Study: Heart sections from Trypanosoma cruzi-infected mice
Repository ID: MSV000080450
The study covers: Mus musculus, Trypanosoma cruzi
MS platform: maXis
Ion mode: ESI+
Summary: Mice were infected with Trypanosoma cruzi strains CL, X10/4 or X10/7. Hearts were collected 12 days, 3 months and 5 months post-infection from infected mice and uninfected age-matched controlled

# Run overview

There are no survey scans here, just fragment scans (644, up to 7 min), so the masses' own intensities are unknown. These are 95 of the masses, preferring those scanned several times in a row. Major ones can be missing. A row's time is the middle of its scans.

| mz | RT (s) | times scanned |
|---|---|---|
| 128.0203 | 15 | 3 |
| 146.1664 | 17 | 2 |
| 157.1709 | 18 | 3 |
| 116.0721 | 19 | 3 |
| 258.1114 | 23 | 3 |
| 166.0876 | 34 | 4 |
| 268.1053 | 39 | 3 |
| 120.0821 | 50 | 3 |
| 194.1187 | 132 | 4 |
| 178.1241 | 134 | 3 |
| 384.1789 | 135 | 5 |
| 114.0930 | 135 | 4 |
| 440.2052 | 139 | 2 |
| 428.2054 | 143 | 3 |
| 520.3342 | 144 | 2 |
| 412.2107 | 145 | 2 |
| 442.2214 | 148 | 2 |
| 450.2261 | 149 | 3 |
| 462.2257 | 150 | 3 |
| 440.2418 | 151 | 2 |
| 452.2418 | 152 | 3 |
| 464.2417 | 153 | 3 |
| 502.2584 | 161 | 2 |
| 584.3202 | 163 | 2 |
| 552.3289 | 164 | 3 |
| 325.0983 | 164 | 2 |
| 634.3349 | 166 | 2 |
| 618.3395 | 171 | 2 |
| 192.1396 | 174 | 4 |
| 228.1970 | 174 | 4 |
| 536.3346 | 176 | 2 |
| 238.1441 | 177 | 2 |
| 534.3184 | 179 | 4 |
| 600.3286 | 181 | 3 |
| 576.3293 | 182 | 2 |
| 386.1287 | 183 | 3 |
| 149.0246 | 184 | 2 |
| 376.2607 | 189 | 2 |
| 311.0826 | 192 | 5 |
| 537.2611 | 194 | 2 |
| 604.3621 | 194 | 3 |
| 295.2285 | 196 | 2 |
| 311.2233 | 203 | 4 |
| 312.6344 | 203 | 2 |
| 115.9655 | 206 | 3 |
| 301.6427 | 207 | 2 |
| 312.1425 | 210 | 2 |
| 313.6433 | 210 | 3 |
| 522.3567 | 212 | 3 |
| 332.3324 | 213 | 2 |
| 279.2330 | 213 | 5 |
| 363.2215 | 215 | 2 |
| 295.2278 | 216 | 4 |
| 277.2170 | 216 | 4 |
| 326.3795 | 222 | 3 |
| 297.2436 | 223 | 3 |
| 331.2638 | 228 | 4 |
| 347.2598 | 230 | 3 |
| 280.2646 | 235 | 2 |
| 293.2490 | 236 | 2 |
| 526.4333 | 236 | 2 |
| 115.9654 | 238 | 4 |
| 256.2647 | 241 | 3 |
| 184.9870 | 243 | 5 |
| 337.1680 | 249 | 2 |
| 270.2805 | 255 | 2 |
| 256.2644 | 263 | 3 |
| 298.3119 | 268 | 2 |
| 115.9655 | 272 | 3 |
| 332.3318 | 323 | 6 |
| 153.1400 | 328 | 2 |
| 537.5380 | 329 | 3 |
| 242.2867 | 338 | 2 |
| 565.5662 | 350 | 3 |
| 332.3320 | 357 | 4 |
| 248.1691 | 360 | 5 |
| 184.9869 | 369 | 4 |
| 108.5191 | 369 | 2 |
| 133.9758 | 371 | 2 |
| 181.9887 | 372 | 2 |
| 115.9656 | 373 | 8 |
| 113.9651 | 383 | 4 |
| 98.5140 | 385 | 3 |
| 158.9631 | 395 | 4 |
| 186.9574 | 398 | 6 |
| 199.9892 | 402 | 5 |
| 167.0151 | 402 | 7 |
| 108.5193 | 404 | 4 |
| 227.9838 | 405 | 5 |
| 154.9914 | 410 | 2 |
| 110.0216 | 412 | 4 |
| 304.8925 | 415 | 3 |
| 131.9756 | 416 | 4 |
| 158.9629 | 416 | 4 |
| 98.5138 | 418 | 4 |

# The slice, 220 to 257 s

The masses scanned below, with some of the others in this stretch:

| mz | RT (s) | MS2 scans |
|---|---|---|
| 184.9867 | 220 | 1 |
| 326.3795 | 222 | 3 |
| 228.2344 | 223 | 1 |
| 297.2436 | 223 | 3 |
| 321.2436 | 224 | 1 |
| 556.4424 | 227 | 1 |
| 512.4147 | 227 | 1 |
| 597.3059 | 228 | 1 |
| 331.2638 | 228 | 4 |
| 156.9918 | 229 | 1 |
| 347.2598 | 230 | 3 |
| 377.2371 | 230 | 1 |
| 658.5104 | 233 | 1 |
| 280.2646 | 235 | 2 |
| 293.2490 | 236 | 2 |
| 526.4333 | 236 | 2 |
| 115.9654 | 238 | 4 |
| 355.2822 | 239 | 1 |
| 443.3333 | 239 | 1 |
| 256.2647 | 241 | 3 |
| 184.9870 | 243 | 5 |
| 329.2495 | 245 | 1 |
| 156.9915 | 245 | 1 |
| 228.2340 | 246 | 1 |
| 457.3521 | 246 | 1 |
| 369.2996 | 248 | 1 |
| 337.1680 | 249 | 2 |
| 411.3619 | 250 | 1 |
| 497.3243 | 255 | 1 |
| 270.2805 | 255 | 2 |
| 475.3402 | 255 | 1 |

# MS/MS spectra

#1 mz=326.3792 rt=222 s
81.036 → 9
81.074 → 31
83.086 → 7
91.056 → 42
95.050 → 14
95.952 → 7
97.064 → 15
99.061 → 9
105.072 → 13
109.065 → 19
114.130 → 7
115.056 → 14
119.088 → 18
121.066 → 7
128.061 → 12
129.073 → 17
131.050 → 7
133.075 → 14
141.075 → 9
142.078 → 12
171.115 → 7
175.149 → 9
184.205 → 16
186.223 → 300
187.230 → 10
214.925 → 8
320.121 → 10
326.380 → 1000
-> [M]+ of C22H48N; a weak lead is Didecyl-dimethylammonium, CCCCCCCCCC[N+](C)(C)CCCCCCCCCC or something close to it. Class: Organonitrogen compounds.
Peak formulas, by exact mass:
  m/z 184.205 C12H26N+
  m/z 186.223 C12H28N+
  m/z 326.380 C22H48N+ precursor

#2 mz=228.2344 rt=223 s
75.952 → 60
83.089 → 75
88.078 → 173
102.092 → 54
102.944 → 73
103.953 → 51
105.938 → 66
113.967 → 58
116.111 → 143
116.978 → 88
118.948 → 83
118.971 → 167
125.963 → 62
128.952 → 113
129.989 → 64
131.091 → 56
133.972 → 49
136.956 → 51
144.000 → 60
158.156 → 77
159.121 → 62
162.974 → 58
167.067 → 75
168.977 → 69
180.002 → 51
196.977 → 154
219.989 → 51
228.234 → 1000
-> Best ion formula, uncertain: C14H30NO+. This scan alone may not settle the call.

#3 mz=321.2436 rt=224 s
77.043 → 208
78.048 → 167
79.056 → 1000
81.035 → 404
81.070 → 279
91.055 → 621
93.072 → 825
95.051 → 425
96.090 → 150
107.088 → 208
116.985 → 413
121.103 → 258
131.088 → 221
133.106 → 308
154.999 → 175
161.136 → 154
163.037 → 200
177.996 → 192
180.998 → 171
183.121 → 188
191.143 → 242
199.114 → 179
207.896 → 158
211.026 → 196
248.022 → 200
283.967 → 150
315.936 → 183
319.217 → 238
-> Best ion formula, uncertain: C20H33O3+. Some main peaks are unassigned, so the spectrum may be mixed.

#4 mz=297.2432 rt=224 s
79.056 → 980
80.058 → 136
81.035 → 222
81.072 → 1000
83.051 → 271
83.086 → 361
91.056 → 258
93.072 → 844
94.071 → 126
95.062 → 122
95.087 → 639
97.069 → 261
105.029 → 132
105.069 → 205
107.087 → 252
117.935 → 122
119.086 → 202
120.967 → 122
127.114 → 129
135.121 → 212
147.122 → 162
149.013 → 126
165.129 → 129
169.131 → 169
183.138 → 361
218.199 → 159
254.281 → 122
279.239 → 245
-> The ion is C18H33O3+. This scan alone may not settle the call. Some main peaks are unassigned, so the spectrum may be mixed.

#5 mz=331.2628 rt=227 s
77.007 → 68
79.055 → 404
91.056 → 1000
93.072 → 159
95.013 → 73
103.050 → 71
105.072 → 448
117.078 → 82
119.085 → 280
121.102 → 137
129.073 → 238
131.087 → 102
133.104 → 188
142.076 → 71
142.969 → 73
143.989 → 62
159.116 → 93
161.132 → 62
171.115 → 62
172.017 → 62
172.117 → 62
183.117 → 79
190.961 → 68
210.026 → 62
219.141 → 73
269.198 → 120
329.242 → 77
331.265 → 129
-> Best ion formula, uncertain: C22H35O2+.
Peak formulas, by exact mass:
  m/z 79.055 C6H7+
  m/z 91.056 C7H7+
  m/z 95.013 C5H3O2+
  m/z 105.072 C8H9+
  m/z 119.085 C9H11+
  m/z 121.102 C9H13+
  m/z 131.087 C10H11+
  m/z 159.116 C12H15+
  m/z 161.132 C12H17+
  m/z 171.115 C13H15+
  m/z 331.265 C22H35O2+ precursor

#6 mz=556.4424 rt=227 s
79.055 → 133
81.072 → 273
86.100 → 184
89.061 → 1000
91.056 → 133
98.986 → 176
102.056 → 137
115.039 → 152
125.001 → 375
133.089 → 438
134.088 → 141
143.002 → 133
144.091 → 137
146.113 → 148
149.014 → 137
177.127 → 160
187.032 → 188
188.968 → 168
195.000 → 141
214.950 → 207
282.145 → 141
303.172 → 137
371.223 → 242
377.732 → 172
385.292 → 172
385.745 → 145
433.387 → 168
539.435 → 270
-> Best ion formula, uncertain: C28H62NO9+.

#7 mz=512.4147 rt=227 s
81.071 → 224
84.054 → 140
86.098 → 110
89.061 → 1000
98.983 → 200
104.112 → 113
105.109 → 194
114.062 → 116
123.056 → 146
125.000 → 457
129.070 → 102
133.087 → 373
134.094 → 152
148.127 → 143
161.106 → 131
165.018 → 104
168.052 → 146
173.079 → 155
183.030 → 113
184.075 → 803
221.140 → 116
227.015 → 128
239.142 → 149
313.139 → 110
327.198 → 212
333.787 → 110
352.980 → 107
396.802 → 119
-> Low-mass fragments fit 129.070 C10H9+, 89.061 C4H9O2+, 86.098 C5H12N+, 84.054 C3H6N3+, 81.071 C6H9+. Commonly read as 89.061 (polyethylene glycol unit), though other structures fit.

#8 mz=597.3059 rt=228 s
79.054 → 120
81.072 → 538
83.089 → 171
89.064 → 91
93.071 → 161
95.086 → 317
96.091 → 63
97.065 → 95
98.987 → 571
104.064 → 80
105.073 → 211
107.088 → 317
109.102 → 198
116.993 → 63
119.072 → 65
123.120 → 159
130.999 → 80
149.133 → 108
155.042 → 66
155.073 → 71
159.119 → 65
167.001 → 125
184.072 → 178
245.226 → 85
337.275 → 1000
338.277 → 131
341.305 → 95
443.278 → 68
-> Tentatively the lipid LPI 18:2 (C27H49O12P, [M+H]+).

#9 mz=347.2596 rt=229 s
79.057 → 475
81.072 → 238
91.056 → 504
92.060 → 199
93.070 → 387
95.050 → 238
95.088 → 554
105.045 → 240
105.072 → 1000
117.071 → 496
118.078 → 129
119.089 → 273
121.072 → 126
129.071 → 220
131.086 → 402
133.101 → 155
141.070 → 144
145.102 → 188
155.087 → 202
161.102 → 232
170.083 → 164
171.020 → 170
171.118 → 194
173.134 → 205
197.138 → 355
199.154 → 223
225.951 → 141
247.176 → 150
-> The ion is C22H35O3+. Some main peaks are unassigned, so the spectrum may be mixed.

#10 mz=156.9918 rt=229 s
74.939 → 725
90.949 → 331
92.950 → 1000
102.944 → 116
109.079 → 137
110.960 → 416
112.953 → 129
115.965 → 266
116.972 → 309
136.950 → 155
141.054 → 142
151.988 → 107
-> Likely inorganic or metal-containing ion.

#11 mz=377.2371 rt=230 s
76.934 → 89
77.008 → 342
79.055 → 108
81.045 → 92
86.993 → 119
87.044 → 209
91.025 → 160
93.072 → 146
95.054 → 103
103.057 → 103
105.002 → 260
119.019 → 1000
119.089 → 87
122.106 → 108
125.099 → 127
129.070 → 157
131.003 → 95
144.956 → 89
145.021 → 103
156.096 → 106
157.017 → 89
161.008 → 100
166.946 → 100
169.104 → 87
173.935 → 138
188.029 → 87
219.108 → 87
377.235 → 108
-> The ion is C19H37O5S+. This scan alone may not settle the call. Some main peaks are unassigned, so the spectrum may be mixed.

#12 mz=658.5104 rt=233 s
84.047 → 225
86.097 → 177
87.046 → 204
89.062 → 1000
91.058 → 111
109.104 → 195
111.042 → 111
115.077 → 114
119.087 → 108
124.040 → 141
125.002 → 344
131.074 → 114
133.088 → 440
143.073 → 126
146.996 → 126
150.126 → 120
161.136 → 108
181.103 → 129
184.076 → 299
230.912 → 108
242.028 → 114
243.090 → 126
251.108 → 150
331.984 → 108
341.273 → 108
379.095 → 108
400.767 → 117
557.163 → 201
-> Best ion formula, uncertain: C33H72NO11+. Some main peaks are unassigned, so the spectrum may be mixed.

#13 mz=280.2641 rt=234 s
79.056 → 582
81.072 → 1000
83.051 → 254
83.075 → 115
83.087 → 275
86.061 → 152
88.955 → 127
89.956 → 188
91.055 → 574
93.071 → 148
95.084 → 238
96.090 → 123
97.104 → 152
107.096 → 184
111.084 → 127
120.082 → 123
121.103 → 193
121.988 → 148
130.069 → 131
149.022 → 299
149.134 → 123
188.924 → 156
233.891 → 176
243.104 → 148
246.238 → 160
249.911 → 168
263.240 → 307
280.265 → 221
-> The ion is C18H34NO+. Some main peaks are unassigned, so the spectrum may be mixed.

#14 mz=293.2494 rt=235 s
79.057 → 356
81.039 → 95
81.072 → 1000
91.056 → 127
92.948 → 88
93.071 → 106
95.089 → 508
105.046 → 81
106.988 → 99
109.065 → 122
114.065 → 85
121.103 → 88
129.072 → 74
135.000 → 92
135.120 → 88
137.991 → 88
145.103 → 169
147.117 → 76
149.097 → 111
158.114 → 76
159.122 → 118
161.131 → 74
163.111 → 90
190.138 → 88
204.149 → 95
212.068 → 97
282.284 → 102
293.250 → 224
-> Best ion formula, uncertain: C19H33O2+. Some main peaks are unassigned, so the spectrum may be mixed.

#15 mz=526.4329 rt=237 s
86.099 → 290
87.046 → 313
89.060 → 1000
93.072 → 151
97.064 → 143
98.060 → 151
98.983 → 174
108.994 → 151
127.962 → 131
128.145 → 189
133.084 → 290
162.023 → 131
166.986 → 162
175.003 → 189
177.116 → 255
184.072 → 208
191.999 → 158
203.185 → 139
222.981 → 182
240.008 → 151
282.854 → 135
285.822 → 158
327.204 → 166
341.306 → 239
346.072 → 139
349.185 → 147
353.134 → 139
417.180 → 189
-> Best ion formula, uncertain: C27H60NO8+. This scan alone may not settle the call. Some main peaks are unassigned, so the spectrum may be mixed.

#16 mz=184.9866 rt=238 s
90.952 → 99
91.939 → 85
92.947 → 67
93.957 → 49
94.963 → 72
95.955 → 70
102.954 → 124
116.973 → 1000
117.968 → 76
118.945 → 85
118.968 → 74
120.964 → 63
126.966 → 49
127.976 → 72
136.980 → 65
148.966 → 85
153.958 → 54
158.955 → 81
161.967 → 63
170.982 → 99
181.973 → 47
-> Likely inorganic or metal-containing ion. This scan alone may not settle the call.

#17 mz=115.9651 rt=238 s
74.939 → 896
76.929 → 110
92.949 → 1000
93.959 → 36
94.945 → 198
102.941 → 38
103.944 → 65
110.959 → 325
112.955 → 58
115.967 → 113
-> Likely inorganic or metal-containing ion.

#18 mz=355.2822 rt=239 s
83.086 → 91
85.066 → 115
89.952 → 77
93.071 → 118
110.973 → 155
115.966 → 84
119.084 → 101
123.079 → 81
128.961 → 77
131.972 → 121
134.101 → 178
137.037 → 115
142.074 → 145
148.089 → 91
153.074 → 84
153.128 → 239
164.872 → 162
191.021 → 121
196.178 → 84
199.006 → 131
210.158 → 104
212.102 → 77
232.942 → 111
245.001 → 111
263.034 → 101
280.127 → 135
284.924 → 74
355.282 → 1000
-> Low-mass fragments fit 93.071 C7H9+, 83.086 C6H11+.

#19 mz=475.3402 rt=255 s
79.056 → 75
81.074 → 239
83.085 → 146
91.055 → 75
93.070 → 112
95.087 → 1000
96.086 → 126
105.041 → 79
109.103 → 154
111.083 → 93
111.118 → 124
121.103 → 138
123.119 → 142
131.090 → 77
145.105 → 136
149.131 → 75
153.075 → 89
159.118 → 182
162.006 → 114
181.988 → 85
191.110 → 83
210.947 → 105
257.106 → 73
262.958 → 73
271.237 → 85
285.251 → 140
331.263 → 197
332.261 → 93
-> Low-mass fragments fit 111.118 C8H15+, 109.103 C8H13+, 93.070 C7H9+, 91.055 C7H7+, 83.085 C6H11+.

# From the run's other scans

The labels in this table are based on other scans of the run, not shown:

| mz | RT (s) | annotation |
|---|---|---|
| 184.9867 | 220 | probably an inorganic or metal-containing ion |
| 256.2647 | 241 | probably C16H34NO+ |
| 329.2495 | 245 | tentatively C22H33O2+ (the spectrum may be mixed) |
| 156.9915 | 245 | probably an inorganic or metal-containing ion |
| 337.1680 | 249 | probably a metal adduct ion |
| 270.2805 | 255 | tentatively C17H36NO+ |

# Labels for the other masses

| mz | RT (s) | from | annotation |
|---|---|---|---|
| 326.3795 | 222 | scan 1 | tentatively Didecyl-dimethylammonium or an isomer, C22H48N [M]+, usually a lab contaminant |
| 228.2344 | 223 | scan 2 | tentatively C14H30NO+ |
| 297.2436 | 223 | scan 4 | probably C18H33O3+ (the spectrum may be mixed) |
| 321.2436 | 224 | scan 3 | tentatively C20H33O3+ (the spectrum may be mixed) |
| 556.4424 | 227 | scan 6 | tentatively C28H62NO9+ |
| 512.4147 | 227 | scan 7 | unassigned |
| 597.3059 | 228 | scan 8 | tentatively LPI 18:2, C27H49O12P [M+H]+ |
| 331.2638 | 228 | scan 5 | tentatively C22H35O2+ |
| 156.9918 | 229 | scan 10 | probably an inorganic or metal-containing ion |
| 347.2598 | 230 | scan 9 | probably C22H35O3+ (the spectrum may be mixed) |
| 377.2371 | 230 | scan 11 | probably C19H37O5S+ (the spectrum may be mixed) |
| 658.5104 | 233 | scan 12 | tentatively C33H72NO11+ (the spectrum may be mixed) |
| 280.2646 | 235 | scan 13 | probably C18H34NO+ (the spectrum may be mixed) |
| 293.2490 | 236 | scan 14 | tentatively C19H33O2+ (the spectrum may be mixed) |
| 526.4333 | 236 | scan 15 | tentatively C27H60NO8+ (the spectrum may be mixed) |
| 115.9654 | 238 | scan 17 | probably an inorganic or metal-containing ion |
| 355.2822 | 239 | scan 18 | unassigned |
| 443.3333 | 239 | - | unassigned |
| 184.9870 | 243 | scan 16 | probably an inorganic or metal-containing ion |
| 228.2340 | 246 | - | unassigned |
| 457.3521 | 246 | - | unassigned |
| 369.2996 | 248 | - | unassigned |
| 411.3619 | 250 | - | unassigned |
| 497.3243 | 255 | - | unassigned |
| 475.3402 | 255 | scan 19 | unassigned |